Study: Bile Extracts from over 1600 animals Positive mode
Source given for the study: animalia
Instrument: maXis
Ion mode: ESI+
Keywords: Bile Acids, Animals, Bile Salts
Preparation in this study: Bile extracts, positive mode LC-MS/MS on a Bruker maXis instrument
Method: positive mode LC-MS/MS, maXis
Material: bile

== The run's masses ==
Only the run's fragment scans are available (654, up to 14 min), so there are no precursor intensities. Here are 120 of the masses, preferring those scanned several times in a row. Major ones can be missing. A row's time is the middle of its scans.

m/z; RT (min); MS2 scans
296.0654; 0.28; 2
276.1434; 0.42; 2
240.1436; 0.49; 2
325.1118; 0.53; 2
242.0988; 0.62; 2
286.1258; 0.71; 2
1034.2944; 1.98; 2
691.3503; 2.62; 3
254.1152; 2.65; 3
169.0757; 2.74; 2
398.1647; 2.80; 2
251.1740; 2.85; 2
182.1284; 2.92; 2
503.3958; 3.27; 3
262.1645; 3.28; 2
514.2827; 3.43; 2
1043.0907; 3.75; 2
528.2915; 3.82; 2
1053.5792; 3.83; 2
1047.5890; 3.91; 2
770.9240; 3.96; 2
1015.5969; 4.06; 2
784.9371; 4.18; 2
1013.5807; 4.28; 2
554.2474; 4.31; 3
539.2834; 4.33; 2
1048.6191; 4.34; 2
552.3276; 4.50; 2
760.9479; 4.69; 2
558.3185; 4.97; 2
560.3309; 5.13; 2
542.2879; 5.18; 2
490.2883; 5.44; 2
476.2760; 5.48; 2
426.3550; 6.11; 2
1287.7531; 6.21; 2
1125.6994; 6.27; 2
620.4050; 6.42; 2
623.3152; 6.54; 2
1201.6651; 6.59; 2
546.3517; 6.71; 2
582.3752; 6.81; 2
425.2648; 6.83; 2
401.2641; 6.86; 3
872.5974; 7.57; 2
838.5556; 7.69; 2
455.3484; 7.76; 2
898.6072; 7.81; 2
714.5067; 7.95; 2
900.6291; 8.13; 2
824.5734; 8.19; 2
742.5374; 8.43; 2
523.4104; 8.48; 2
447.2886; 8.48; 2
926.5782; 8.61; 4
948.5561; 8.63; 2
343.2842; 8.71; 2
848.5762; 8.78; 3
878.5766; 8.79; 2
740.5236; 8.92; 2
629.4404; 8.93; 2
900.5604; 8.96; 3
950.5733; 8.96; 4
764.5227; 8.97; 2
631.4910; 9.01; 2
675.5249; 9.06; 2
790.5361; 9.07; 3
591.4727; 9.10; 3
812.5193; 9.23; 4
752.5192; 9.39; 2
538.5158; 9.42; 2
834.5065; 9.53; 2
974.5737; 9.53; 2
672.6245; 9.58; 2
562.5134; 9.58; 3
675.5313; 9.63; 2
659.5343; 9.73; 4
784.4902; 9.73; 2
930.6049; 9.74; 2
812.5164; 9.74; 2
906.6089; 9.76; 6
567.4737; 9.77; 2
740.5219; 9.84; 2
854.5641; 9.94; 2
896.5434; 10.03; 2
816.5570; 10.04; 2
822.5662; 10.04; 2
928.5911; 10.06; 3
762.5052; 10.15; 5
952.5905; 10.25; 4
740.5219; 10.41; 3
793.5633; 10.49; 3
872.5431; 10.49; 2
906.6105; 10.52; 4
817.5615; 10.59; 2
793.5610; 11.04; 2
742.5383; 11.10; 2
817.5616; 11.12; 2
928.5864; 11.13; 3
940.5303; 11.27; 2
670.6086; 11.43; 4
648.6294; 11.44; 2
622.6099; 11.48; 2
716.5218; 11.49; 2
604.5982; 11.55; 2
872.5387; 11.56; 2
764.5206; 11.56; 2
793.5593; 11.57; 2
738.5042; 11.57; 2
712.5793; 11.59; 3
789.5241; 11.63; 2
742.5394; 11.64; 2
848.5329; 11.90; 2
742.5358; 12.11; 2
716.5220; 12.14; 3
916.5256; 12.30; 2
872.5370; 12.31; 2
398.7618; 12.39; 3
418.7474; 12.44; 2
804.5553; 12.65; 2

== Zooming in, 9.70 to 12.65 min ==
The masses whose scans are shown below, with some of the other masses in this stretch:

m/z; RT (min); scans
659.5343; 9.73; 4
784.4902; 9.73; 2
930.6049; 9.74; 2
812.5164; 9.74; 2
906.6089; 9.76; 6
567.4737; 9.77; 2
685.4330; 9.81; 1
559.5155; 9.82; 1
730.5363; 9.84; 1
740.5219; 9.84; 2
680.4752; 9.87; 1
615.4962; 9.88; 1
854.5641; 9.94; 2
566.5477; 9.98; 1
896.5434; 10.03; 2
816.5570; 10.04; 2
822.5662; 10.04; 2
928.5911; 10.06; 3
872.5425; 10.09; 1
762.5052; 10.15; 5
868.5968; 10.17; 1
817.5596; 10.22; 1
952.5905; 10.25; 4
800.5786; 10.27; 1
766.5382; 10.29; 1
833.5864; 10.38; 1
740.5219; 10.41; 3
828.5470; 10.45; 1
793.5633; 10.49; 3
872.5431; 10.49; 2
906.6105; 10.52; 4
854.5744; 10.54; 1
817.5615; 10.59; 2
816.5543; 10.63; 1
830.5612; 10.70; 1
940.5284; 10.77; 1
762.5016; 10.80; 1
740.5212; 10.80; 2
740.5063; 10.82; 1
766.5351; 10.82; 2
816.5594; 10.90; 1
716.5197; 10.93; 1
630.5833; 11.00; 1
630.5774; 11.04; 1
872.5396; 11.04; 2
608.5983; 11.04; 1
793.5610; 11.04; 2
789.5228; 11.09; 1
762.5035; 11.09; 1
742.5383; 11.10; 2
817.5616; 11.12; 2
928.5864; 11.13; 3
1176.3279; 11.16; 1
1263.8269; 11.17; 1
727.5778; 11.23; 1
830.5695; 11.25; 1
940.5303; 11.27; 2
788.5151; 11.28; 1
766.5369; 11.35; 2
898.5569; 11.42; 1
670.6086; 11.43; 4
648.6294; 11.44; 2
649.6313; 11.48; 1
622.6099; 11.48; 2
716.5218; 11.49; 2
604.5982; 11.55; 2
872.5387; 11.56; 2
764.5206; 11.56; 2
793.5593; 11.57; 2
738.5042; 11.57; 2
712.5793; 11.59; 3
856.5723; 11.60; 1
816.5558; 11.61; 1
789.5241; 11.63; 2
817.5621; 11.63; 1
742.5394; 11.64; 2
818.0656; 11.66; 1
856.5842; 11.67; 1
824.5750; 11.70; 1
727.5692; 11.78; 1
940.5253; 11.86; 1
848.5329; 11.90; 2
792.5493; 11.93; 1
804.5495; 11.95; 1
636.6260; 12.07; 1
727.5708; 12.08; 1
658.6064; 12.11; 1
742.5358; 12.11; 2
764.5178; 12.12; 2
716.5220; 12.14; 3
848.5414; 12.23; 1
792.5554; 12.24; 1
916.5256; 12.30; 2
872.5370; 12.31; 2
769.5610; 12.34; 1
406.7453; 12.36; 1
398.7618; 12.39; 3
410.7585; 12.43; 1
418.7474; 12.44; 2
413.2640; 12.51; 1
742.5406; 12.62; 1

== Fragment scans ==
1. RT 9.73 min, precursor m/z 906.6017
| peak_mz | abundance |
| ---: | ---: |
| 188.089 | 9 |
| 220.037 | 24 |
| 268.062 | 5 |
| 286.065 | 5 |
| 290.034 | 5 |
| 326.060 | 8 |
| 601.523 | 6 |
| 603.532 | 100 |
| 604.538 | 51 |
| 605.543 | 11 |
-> Tentatively CCCCCC=CCC=CCCCCCCCC(=O)OC(COC(=O)CCCCCCCCCCCCCCCCC)COP(=O)(O)OCCNCC1(O)OCC(O)C(O)C1O or a related isomer (C47H88NO13P, [M+H]+). Class: Glycerophospholipids.
Chance of each structure for C47H88NO13P [M+H]+:
- CCCCCC=CCC=CCCCCCCCC(=O)OC(COC(=O)CCCCCCCCCCCCCCCCC)COP(=O)(O)OCCNCC1(O)OCC(O)C(O)C1O (0.24)
- none of these (0.76)
Peak assignments:
- 188.089 = C8H14NO4+
- 603.532 = C39H71O4+
- 604.538 = C35H75NO4P+

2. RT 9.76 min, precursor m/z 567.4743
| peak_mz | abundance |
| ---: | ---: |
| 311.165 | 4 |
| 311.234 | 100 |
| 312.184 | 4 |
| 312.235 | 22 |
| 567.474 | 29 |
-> Best ion formula, uncertain: C36H64NaO3+. Another ion of the same compound would help confirm this.

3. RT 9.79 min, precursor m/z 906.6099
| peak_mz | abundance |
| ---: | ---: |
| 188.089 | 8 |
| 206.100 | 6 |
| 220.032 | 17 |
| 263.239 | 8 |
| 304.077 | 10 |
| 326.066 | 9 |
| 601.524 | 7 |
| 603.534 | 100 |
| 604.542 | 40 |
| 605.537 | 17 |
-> Tentatively CCCCCC=CCC=CCCCCCCCC(=O)OC(COC(=O)CCCCCCCCCCCCCCCCC)COP(=O)(O)OCCNCC1(O)OCC(O)C(O)C1O or a related isomer (C47H88NO13P, [M+H]+). Class: Glycerophospholipids.
Chance of each structure for C47H88NO13P [M+H]+:
- CCCCCC=CCC=CCCCCCCCC(=O)OC(COC(=O)CCCCCCCCCCCCCCCCC)COP(=O)(O)OCCNCC1(O)OCC(O)C(O)C1O (0.24)
- none of these (0.76)
Peak assignments:
- 206.100 = C8H16NO5+
- 326.066 = C17H12NO6+
- 603.534 = C39H71O4+
- 604.542 = C35H75NO4P+

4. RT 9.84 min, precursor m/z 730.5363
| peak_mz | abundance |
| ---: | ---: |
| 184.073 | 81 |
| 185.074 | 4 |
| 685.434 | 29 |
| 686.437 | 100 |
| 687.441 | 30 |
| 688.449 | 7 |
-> Lipid: PC 32:2 (C40H76NO8P, [M+H]+). Only the total of carbons and double bonds is known.

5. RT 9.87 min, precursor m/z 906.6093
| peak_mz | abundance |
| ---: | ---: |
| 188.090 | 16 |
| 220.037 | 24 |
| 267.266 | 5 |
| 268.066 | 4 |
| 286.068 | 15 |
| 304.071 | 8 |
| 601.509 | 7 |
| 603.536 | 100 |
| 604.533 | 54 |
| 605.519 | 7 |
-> Tentatively CCCCCC=CCC=CCCCCCCCC(=O)OC(COC(=O)CCCCCCCCCCCCCCCCC)COP(=O)(O)OCCNCC1(O)OCC(O)C(O)C1O or a related isomer (C47H88NO13P, [M+H]+). Class: Glycerophospholipids.
Chance of each structure for C47H88NO13P [M+H]+:
- CCCCCC=CCC=CCCCCCCCC(=O)OC(COC(=O)CCCCCCCCCCCCCCCCC)COP(=O)(O)OCCNCC1(O)OCC(O)C(O)C1O (0.24)
- none of these (0.76)
Peak assignments:
- 188.090 = C8H14NO4+
- 267.266 = C18H35O+
- 268.066 = C8H14NO9+
- 304.071 = C15H15NO4P+
- 603.536 = C39H71O4+

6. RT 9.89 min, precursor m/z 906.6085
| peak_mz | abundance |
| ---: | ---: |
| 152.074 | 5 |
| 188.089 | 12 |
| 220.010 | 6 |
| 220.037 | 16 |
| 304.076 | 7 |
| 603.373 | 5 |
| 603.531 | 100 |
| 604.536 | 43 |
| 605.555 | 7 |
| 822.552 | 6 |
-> Tentatively CCCCCC=CCC=CCCCCCCCC(=O)OC(COC(=O)CCCCCCCCCCCCCCCCC)COP(=O)(O)OCCNCC1(O)OCC(O)C(O)C1O or a related isomer (C47H88NO13P, [M+H]+). Class: Glycerophospholipids.
Chance of each structure for C47H88NO13P [M+H]+:
- CCCCCC=CCC=CCCCCCCCC(=O)OC(COC(=O)CCCCCCCCCCCCCCCCC)COP(=O)(O)OCCNCC1(O)OCC(O)C(O)C1O (0.24)
- none of these (0.76)
Peak assignments:
- 188.089 = C8H14NO4+
- 603.531 = C39H71O4+
- 822.552 = C42H81NO12P+ (C5H8O lost)

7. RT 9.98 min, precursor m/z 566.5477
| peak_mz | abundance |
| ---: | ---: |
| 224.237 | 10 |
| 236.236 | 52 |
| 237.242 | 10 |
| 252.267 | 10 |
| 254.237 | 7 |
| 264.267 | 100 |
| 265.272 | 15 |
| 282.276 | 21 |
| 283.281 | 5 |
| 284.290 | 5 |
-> Fragments are those of a ceramide. Mass fits Cer 36:1;O2, C36H71NO3, as [M+H]+.
Peak assignments:
- 224.237 = C15H30N+
- 236.236 = C16H30N+
- 252.267 = C17H34N+
- 264.267 = C18H34N+
- 282.276 = C18H36NO+

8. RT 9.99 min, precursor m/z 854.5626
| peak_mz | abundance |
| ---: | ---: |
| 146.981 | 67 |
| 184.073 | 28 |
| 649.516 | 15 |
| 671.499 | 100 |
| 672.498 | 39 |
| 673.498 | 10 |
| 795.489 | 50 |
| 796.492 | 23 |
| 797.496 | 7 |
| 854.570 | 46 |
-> C48H82NNaO8P+; most likely C48H82NO8P as [M+Na]+. No structure assigned. Class: Glycerophospholipids.
Peak assignments:
- 146.981 = C2H5NaO4P+
- 795.489 = C45H73NaO8P+ (C3H9N lost)
- 854.570 = C48H82NNaO8P+ precursor

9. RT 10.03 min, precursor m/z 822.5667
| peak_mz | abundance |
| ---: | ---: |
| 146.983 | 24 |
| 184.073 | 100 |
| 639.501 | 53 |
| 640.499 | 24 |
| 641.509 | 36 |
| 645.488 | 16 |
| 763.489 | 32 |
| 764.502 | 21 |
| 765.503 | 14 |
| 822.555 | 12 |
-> Mass differences fit C3H9N to 763.489.

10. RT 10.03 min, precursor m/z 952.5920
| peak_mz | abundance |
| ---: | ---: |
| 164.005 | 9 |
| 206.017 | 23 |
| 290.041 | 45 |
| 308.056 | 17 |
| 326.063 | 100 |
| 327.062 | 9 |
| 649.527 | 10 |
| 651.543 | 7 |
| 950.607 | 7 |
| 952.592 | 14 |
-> C49H88NNaO13P+; most likely C49H88NO13P as [M+Na]+. No structure assigned. A better scan would help confirm this.
Peak assignments:
- 206.017 = C4H10NNaO5P+
- 952.592 = C49H88NNaO13P+ precursor

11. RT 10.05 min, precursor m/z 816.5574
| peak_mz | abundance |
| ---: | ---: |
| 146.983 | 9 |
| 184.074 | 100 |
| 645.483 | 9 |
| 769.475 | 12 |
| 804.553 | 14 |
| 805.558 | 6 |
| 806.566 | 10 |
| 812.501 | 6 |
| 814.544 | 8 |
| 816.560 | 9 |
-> C47H79NO8P+; most likely C47H78NO8P as [M+H]+. No structure assigned.
Peak assignments:
- 146.983 = C4H4O4P+
- 816.560 = C47H79NO8P+ precursor

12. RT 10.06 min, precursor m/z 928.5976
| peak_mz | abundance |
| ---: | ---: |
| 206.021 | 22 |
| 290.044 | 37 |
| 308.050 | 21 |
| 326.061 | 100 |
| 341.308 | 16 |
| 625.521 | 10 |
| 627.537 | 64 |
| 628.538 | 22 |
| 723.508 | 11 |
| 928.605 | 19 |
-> Best ion formula, uncertain: C51H88NNaO10P+. Another ion of the same compound would help confirm this.

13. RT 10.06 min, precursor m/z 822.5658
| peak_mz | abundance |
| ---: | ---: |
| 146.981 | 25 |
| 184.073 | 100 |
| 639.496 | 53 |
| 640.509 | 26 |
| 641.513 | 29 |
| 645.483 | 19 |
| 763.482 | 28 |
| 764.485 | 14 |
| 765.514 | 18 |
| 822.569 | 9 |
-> Best ion formula, uncertain: C46H81NO9P+.
Peak assignments:
- 763.482 = C43H72O9P+ (C3H9N lost)
- 822.569 = C46H81NO9P+ precursor

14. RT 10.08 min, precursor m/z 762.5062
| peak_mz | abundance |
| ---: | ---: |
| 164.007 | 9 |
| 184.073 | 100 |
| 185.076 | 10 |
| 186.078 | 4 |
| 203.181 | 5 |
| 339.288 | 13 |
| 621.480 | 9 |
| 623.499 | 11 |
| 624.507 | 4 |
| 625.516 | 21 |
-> Best ion formula, uncertain: C41H74NNaO8P+. Class: Glycerophospholipids.
Peak assignments:
- 164.007 = C2H8NNaO4P+
- 621.480 = C39H66NaO4+ (C2H8NO4P lost)
- 625.516 = C39H70NaO4+ (C2H4NO4P lost)

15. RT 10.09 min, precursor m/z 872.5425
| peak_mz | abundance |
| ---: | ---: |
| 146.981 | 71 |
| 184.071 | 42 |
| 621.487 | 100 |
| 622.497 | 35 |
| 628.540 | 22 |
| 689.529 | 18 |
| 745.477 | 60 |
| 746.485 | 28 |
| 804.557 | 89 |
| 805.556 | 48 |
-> Best ion formula, uncertain: C47H80NNaO10P+. Another ion of the same compound would help confirm this.
Peak assignments:
- 146.981 = C2H5NaO4P+

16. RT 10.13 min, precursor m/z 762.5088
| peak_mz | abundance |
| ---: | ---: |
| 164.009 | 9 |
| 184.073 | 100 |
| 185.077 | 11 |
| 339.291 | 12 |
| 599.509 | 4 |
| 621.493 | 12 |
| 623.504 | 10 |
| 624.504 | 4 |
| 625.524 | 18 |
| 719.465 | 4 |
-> Best ion formula, uncertain: C41H74NNaO8P+. Class: Glycerophospholipids. A better scan would help confirm this.

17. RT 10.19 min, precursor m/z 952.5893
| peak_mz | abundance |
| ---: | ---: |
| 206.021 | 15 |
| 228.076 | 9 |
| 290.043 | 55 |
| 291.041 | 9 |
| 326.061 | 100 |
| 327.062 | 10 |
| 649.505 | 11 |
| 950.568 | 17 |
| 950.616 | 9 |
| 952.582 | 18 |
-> Tentatively CCCCCC=CCC=CCC=CCC=CCCCCCC(=O)OC(COC(=O)CCCCCCCCCCCCCCC)COP(=O)(O)OCCNCC1(O)OCC(O)C(O)C1O or a related isomer (C49H88NO13P, [M+Na]+).

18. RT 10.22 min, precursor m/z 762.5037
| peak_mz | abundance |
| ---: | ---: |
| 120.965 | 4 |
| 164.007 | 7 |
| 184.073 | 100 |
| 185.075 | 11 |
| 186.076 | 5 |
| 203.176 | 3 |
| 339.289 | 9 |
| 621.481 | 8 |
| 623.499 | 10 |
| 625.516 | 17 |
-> Best ion formula, uncertain: C41H74NNaO8P+. Class: Glycerophospholipids.
Peak assignments:
- 164.007 = C2H8NNaO4P+
- 339.289 = C21H39O3+
- 621.481 = C39H66NaO4+ (C2H8NO4P lost)
- 625.516 = C39H70NaO4+ (C2H4NO4P lost)

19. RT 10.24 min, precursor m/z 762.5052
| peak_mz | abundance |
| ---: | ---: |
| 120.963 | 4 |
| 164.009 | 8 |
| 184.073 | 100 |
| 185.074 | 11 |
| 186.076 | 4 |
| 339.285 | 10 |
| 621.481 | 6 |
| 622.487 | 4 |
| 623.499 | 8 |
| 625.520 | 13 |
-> Best ion formula, uncertain: C41H74NNaO8P+. Class: Glycerophospholipids.
Peak assignments:
- 621.481 = C39H66NaO4+ (C2H8NO4P lost)

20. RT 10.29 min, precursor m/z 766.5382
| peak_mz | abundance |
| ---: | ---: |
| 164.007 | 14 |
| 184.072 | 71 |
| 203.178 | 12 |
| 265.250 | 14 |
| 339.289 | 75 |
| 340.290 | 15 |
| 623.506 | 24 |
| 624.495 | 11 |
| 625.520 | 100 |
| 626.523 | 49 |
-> Ion formula C43H77NO8P+; adduct and structure open. Class: Glycerophospholipids.
Peak assignments:
- 203.178 = C15H23+
- 265.250 = C18H33O+
- 339.289 = C21H39O3+
- 623.506 = C41H67O4+
- 625.520 = C41H69O4+ (C2H8NO4P lost)

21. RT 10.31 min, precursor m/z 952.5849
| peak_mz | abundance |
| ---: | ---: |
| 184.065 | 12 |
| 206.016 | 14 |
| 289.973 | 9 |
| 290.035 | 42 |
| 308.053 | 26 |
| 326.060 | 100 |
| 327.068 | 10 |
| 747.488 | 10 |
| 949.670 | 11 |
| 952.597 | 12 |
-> Tentatively CCCCCC=CCC=CCC=CCC=CCCCCCC(=O)OC(COC(=O)CCCCCCCCCCCCCCC)COP(=O)(O)OCCNCC1(O)OCC(O)C(O)C1O or a related isomer (C49H88NO13P, [M+Na]+). A better scan would help confirm this.
Peak assignments:
- 206.016 = C4H10NNaO5P+

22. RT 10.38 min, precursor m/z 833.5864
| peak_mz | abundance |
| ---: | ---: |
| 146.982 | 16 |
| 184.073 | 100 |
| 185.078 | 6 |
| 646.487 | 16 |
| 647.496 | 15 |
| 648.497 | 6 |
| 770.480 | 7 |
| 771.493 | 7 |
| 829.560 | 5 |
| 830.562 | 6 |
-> A weak lead: PC 40:7, C48H82NO8P, [M+H]+. What was isolated is the M+1 isotope of that ion.

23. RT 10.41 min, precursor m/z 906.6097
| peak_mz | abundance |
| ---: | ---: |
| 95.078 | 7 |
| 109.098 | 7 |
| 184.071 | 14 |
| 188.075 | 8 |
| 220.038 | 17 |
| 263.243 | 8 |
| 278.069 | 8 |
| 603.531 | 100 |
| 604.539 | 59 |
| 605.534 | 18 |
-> Tentatively CCCCCC=CCC=CCCCCCCCC(=O)OC(COC(=O)CCCCCCCCCCCCCCCCC)COP(=O)(O)OCCNCC1(O)OCC(O)C(O)C1O or a related isomer (C47H88NO13P, [M+H]+). A better scan would help confirm this.
Chance of each structure for C47H88NO13P [M+H]+:
- CCCCCC=CCC=CCCCCCCCC(=O)OC(COC(=O)CCCCCCCCCCCCCCCCC)COP(=O)(O)OCCNCC1(O)OCC(O)C(O)C1O (0.23)
- none of these (0.77)
Peak assignments:
- 603.531 = C39H71O4+
- 604.539 = C35H75NO4P+

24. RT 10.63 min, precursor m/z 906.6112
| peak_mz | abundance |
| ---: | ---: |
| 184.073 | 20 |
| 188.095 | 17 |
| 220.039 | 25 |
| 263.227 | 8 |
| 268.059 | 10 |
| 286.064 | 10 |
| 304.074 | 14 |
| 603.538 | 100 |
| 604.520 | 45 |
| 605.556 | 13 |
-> C47H89NO13P+; most likely C47H88NO13P as [M+H]+. No structure assigned. A better scan would help confirm this.
Chance of each structure for C47H88NO13P [M+H]+:
- CCCCCC=CCC=CCCCCCCCC(=O)OC(COC(=O)CCCCCCCCCCCCCCCCC)COP(=O)(O)OCCNCC1(O)OCC(O)C(O)C1O (0.21)
- none of these (0.79)
Peak assignments:
- 605.556 = C36H78O4P+

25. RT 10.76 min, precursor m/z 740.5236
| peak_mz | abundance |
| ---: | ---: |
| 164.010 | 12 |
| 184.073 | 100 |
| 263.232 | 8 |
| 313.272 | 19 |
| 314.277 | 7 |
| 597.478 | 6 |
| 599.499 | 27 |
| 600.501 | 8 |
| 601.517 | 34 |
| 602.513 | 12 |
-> Best ion formula, uncertain: C41H75NO8P+. Class: Glycerophospholipids.
Peak assignments:
- 164.010 = C4H7NO4P+
- 313.272 = C19H37O3+
- 599.499 = C39H67O4+ (C2H8NO4P lost)
- 601.517 = C39H69O4+ (C2H6NO4P lost)
- 602.513 = C38H68NO4+ (C3H7O4P lost)

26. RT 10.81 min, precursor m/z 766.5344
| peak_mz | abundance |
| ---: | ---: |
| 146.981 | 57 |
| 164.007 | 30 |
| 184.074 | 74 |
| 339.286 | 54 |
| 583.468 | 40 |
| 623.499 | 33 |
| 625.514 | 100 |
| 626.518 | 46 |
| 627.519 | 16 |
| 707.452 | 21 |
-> Best ion formula, uncertain: C43H77NO8P+. Class: Glycerophospholipids.
Peak assignments:
- 339.286 = C21H39O3+

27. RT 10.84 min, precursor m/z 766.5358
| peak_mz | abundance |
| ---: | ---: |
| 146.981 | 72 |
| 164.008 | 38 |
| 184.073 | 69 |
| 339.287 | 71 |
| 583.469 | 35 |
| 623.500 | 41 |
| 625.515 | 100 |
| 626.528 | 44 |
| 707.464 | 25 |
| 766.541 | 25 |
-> Best ion formula, uncertain: C43H77NO8P+.
Peak assignments:
- 339.287 = C21H39O3+
- 625.515 = C41H69O4+ (C2H8NO4P lost)
- 707.464 = C40H68O8P+ (C3H9N lost)
- 766.541 = C43H77NO8P+ precursor

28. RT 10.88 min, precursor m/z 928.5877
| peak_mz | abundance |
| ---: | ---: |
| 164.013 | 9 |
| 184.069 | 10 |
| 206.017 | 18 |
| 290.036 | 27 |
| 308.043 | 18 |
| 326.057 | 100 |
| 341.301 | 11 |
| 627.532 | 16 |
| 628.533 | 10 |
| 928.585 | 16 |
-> Best ion formula, uncertain: C49H87NO13P+.
Peak assignments:
- 341.301 = C21H41O3+
- 627.532 = C41H71O4+
- 928.585 = C49H87NO13P+ precursor

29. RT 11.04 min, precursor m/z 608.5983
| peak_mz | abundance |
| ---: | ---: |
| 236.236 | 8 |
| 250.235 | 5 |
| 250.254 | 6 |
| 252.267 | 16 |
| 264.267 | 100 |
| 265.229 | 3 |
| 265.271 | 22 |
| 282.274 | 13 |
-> A weak lead: Cer 39:1;O2, C39H77NO3, [M+H]+.
Peak assignments:
- 236.236 = C16H30N+
- 250.254 = C17H32N+
- 252.267 = C17H34N+
- 264.267 = C18H34N+

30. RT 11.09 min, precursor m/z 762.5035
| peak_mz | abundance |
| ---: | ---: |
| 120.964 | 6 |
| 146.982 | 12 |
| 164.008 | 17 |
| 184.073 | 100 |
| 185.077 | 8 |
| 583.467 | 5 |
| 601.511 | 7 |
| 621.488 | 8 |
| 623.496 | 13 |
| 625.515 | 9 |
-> Best ion formula, uncertain: C43H73NO8P+. Class: Glycerophospholipids.
Peak assignments:
- 621.488 = C41H65O4+ (C2H8NO4P lost)
- 625.515 = C41H69O4+ (C2H4NO4P lost)

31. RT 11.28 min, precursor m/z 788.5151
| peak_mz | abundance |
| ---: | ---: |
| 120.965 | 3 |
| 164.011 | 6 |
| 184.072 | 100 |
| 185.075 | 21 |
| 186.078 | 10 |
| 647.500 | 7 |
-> Best ion formula, uncertain: C43H76NNaO8P+. A better scan would help confirm this.

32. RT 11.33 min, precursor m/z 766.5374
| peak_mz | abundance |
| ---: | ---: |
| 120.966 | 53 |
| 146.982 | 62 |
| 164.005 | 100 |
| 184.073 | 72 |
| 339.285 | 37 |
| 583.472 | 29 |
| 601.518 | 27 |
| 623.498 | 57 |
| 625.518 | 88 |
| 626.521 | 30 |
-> Best ion formula, uncertain: C43H77NO8P+. Class: Glycerophospholipids.
Peak assignments:
- 339.285 = C21H39O3+
- 601.518 = C39H69O4+ (C4H8NO4P lost)
- 625.518 = C41H69O4+ (C2H8NO4P lost)

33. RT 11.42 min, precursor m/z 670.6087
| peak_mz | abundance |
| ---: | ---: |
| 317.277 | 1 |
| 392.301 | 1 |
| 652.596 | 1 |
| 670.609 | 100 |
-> Best ion formula, uncertain: C44H80NO3+. A better scan would help confirm this.

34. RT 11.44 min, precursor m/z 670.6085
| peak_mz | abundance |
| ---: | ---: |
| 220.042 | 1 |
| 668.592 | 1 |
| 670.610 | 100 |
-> Best ion formula, uncertain: C44H80NO3+. A better scan would help confirm this.

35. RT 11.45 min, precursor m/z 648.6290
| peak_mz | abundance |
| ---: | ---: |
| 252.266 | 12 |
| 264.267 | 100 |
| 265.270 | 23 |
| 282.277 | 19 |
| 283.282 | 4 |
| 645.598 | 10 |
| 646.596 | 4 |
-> ceramide; Cer 18:1;O2/24:1; C42H81NO3; [M+H]+.
Peak assignments:
- 252.266 = C17H34N+
- 264.267 = C18H34N+
- 282.277 = C18H36NO+

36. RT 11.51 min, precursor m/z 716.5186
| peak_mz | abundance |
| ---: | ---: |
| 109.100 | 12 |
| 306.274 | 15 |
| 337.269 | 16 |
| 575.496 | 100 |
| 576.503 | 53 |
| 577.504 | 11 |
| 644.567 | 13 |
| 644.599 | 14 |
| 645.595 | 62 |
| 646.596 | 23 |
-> Lipid: PE 34:2 (C39H74NO8P, [M+H]+).
Peak assignments:
- 109.100 = C8H13+

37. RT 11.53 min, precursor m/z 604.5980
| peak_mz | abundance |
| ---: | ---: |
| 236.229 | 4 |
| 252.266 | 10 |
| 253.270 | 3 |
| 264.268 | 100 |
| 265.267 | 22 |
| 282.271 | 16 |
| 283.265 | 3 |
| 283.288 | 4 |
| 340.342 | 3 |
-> Lipid: Cer 18:1;O2/22:0 (C40H79NO3, [M+H-H2O]+).
Peak assignments:
- 252.266 = C17H34N+
- 264.268 = C18H34N+

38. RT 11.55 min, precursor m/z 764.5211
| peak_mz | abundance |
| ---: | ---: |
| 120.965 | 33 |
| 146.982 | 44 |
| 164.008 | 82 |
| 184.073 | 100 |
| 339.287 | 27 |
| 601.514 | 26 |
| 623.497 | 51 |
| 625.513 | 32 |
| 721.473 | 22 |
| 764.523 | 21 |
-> Best ion formula, uncertain: C41H76NNaO8P+. Class: Glycerophospholipids. Another ion of the same compound would help confirm this.
Peak assignments:
- 146.982 = C2H5NaO4P+
- 164.008 = C2H8NNaO4P+
- 623.497 = C39H68NaO4+ (C2H8NO4P lost)
- 721.473 = C39H71NaO8P+ (C2H5N lost)
- 764.523 = C41H76NNaO8P+ precursor

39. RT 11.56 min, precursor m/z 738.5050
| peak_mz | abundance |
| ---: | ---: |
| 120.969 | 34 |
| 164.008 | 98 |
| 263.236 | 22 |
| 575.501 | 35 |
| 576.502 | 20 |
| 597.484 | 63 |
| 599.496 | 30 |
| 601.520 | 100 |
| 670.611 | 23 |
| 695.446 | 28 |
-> Comes out with scan 36, and together they fit one molecule, C39H74NO8P, as [M+H]+ there and [M+Na]+ here. So this ion is probably C39H74NNaO8P+.
Peak assignments:
- 120.969 = C2H2O4P+
- 164.008 = C2H8NNaO4P+

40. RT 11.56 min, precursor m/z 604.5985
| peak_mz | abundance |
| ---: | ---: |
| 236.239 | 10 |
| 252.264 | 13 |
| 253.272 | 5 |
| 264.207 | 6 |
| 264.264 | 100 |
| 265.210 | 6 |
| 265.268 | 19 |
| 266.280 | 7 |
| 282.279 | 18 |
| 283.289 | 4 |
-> Best ion formula, uncertain: C40H78NO2+. Another ion of the same compound would help confirm this. Much of the strong signal is not assigned to this ion.

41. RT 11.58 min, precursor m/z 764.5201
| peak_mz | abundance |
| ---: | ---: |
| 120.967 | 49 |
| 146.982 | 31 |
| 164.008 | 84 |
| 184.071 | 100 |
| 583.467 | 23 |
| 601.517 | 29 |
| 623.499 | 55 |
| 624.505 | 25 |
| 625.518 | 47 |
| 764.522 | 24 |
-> Ion formula C41H76NNaO8P+; adduct and structure open.
Peak assignments:
- 120.967 = C2H2O4P+
- 146.982 = C2H5NaO4P+
- 164.008 = C2H8NNaO4P+
- 764.522 = C41H76NNaO8P+ precursor

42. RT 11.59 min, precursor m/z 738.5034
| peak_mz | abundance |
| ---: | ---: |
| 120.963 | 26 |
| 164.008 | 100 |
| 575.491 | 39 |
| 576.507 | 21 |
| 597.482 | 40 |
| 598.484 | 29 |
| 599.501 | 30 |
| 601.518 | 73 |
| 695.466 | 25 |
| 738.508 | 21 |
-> Comes out with scan 36, and the two masses fit one molecule, C39H74NO8P, as [M+H]+ there and [M+Na]+ here. So this ion is probably C39H74NNaO8P+.
Peak assignments:
- 164.008 = C2H8NNaO4P+
- 597.482 = C37H66NaO4+ (C2H8NO4P lost)
- 598.484 = C38H64NO4+
- 599.501 = C37H68NaO4+ (C2H6NO4P lost)
- 601.518 = C37H70NaO4+ (C2H4NO4P lost)
- 738.508 = C39H74NNaO8P+ precursor

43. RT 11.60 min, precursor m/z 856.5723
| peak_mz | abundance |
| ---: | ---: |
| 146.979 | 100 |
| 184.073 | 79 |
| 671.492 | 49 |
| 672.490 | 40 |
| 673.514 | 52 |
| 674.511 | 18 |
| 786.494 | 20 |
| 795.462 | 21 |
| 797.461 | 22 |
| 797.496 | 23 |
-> Mass differences fit C3H9N to 797.496.

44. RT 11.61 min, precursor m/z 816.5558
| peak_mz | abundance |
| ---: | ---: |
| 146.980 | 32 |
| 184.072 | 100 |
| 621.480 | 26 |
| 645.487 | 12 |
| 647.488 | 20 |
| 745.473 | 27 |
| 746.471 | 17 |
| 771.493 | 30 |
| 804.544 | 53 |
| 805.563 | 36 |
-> Best ion formula, uncertain: C47H79NO8P+.
Peak assignments:
- 745.473 = C43H70O8P+ (C4H9N lost)
- 746.471 = C42H69NO8P+ (C5H10 lost)
- 771.493 = C45H72O8P+ (C2H7N lost)

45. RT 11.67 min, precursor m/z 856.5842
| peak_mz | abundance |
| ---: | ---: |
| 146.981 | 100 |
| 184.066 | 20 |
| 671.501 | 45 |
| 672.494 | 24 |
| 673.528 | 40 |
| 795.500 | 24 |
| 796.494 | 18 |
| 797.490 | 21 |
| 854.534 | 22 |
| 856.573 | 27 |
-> A weak lead: PC 40:6, C48H84NO8P, [M+Na]+. Another ion of the same compound would help confirm this.
Peak assignments:
- 146.981 = C2H5NaO4P+
- 856.573 = C48H84NNaO8P+ precursor

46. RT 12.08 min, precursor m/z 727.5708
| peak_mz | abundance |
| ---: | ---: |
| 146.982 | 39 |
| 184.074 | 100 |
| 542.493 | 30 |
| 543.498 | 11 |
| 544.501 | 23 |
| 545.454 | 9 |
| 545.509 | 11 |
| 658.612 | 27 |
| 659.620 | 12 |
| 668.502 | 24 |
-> A weak lead: SM 36:3;O2, C41H79N2O6P, [M+H]+.
Peak assignments:
- 542.493 = C36H64NO2+
- 668.502 = C38H71NO6P+ (C3H9N lost)

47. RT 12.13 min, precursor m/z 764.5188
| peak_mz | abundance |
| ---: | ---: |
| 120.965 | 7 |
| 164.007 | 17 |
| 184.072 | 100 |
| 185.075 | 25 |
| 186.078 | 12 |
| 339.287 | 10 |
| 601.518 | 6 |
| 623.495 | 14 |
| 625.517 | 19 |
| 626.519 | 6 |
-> Best ion formula, uncertain: C41H76NNaO8P+. Class: Glycerophospholipids.
Peak assignments:
- 164.007 = C2H8NNaO4P+
- 623.495 = C39H68NaO4+ (C2H8NO4P lost)

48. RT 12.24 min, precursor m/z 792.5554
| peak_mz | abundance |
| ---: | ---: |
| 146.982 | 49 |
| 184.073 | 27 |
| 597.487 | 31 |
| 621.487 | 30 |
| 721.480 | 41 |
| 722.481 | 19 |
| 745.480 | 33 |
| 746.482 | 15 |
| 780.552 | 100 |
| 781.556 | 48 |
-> Best ion formula, uncertain: C45H79NO8P+.
Peak assignments:
- 721.480 = C41H70O8P+ (C4H9N lost)

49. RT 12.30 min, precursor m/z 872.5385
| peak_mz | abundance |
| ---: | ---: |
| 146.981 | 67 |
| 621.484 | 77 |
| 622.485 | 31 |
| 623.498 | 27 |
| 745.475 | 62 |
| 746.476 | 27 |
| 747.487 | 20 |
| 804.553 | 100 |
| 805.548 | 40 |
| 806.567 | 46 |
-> Best ion formula, uncertain: C47H80NNaO10P+. Another ion of the same compound would help confirm this.
Peak assignments:
- 146.981 = C2H5NaO4P+

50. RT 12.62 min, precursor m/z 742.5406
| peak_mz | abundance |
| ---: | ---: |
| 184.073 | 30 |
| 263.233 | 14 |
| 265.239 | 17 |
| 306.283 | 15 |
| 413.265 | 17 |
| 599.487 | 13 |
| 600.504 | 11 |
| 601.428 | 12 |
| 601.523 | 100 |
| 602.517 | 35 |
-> Best ion formula, uncertain: C41H77NO8P+.

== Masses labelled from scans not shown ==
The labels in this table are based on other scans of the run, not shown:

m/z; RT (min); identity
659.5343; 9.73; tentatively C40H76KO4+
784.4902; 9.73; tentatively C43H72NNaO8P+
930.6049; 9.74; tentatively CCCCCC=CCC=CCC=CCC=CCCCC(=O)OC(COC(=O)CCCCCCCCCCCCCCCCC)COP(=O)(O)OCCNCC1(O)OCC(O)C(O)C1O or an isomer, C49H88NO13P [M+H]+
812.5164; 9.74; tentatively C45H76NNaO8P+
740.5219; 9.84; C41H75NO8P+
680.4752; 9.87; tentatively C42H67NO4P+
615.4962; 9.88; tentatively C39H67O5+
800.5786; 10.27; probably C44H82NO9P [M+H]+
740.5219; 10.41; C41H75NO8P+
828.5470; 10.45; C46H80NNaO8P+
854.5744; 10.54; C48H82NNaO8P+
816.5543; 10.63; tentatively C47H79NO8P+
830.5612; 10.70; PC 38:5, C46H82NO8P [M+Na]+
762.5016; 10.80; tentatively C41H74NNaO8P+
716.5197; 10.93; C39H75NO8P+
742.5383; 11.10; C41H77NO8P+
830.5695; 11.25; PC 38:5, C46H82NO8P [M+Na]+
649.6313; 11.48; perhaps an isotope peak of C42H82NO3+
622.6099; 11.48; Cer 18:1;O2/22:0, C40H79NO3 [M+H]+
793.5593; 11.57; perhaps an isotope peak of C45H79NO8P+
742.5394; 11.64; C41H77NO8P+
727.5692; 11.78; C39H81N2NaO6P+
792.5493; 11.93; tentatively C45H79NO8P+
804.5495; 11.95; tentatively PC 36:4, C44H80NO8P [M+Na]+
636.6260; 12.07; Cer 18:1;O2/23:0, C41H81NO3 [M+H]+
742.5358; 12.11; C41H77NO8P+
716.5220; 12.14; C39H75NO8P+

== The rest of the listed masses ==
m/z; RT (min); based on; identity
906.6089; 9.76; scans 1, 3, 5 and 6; tentatively CCCCCC=CCC=CCCCCCCCC(=O)OC(COC(=O)CCCCCCCCCCCCCCCCC)COP(=O)(O)OCCNCC1(O)OCC(O)C(O)C1O or an isomer, C47H88NO13P [M+H]+
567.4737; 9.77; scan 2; tentatively C36H64NaO3+
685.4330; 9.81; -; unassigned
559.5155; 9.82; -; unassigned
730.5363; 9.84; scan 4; PC 32:2, C40H76NO8P [M+H]+
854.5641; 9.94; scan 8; probably C48H82NO8P [M+Na]+
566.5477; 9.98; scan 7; Cer 36:1;O2, C36H71NO3 [M+H]+
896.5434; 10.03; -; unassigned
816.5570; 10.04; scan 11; probably C47H78NO8P [M+H]+
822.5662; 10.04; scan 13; tentatively C46H81NO9P+
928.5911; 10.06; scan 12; tentatively C51H88NNaO10P+
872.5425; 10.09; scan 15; tentatively C47H80NNaO10P+
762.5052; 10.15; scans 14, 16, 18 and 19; tentatively C41H74NNaO8P+
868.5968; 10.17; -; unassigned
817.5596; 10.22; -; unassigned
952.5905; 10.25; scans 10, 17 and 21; tentatively CCCCCC=CCC=CCC=CCC=CCCCCCC(=O)OC(COC(=O)CCCCCCCCCCCCCCC)COP(=O)(O)OCCNCC1(O)OCC(O)C(O)C1O or an isomer, C49H88NO13P [M+Na]+
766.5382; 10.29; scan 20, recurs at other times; C43H77NO8P+ (perhaps background, or a peak's tail)
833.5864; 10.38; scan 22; perhaps an isotope peak of C48H83NO8P+
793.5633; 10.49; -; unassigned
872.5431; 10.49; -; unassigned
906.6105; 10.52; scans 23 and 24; tentatively CCCCCC=CCC=CCCCCCCCC(=O)OC(COC(=O)CCCCCCCCCCCCCCCCC)COP(=O)(O)OCCNCC1(O)OCC(O)C(O)C1O or an isomer, C47H88NO13P [M+H]+
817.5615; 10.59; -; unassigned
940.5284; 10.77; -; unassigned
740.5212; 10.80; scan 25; tentatively C41H75NO8P+
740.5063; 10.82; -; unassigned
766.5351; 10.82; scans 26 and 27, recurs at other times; tentatively C43H77NO8P+ (perhaps background, or a peak's tail)
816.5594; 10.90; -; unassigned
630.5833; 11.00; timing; probably [M+Na]+ of the molecule that gives 608.5983 (tentatively Cer 39:1;O2)
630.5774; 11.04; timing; probably [M+Na]+ of the molecule that gives 608.5983 (tentatively Cer 39:1;O2)
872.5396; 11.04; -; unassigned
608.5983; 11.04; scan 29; tentatively Cer 39:1;O2, C39H77NO3 [M+H]+
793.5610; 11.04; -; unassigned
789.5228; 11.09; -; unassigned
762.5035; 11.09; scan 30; tentatively C43H73NO8P+
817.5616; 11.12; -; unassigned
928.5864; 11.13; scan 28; tentatively C49H87NO13P+
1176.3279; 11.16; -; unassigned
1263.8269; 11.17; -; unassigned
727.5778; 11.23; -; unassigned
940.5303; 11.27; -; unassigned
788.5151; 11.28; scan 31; tentatively C43H76NNaO8P+
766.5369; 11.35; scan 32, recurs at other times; tentatively C43H77NO8P+ (perhaps background, or a peak's tail)
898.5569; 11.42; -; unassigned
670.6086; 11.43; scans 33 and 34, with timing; tentatively C44H80NO3+, though it may just be [M+Na]+ of the molecule that gives 648.6294 (Cer 18:1;O2/24:1)
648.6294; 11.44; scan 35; Cer 18:1;O2/24:1, C42H81NO3 [M+H]+
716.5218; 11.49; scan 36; PE 34:2, C39H74NO8P [M+H]+
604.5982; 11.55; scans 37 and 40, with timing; probably [M+H-H2O]+ of the molecule that gives 622.6099 (Cer 18:1;O2/22:0)
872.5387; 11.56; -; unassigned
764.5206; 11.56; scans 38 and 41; tentatively C41H76NNaO8P+
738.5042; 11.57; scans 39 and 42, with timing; probably [M+Na]+ of the molecule that gives 716.5218 (PE 34:2)
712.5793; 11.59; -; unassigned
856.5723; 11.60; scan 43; unassigned
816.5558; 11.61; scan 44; tentatively C47H79NO8P+
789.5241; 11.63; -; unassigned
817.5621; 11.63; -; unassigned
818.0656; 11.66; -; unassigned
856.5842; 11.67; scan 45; tentatively PC 40:6, C48H84NO8P [M+Na]+
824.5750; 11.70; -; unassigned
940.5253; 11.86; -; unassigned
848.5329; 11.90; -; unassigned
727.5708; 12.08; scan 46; tentatively SM 36:3;O2, C41H79N2O6P [M+H]+
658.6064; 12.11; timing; probably [M+Na]+ of the molecule that gives 636.6260 (Cer 18:1;O2/23:0)
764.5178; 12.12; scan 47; tentatively C41H76NNaO8P+
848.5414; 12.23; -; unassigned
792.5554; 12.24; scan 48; tentatively C45H79NO8P+
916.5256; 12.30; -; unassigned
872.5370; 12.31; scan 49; tentatively C47H80NNaO10P+
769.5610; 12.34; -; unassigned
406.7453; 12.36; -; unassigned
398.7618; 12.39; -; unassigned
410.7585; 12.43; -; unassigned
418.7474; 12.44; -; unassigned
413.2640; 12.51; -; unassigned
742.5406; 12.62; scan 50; tentatively C41H77NO8P+

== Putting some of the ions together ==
- At 11.04 min, 3 masses probably come from one molecule, tentatively Cer 39:1;O2 (C39H77NO3): 608.5983 [M+H]+, 630.5774 [M+Na]+ and 630.5833 [M+Na]+.
- At 11.48 min, 2 masses probably come from one molecule, Cer 18:1;O2/22:0 (C40H79NO3): 622.6099 [M+H]+ and 604.5982 [M+H-H2O]+.
- At 11.49 min, 2 masses probably come from one molecule, PE 34:2 (C39H74NO8P): 716.5218 [M+H]+ and 738.5042 [M+Na]+.
- At 12.07 min, 2 masses probably come from one molecule, Cer 18:1;O2/23:0 (C41H81NO3): 636.6260 [M+H]+ and 658.6064 [M+Na]+.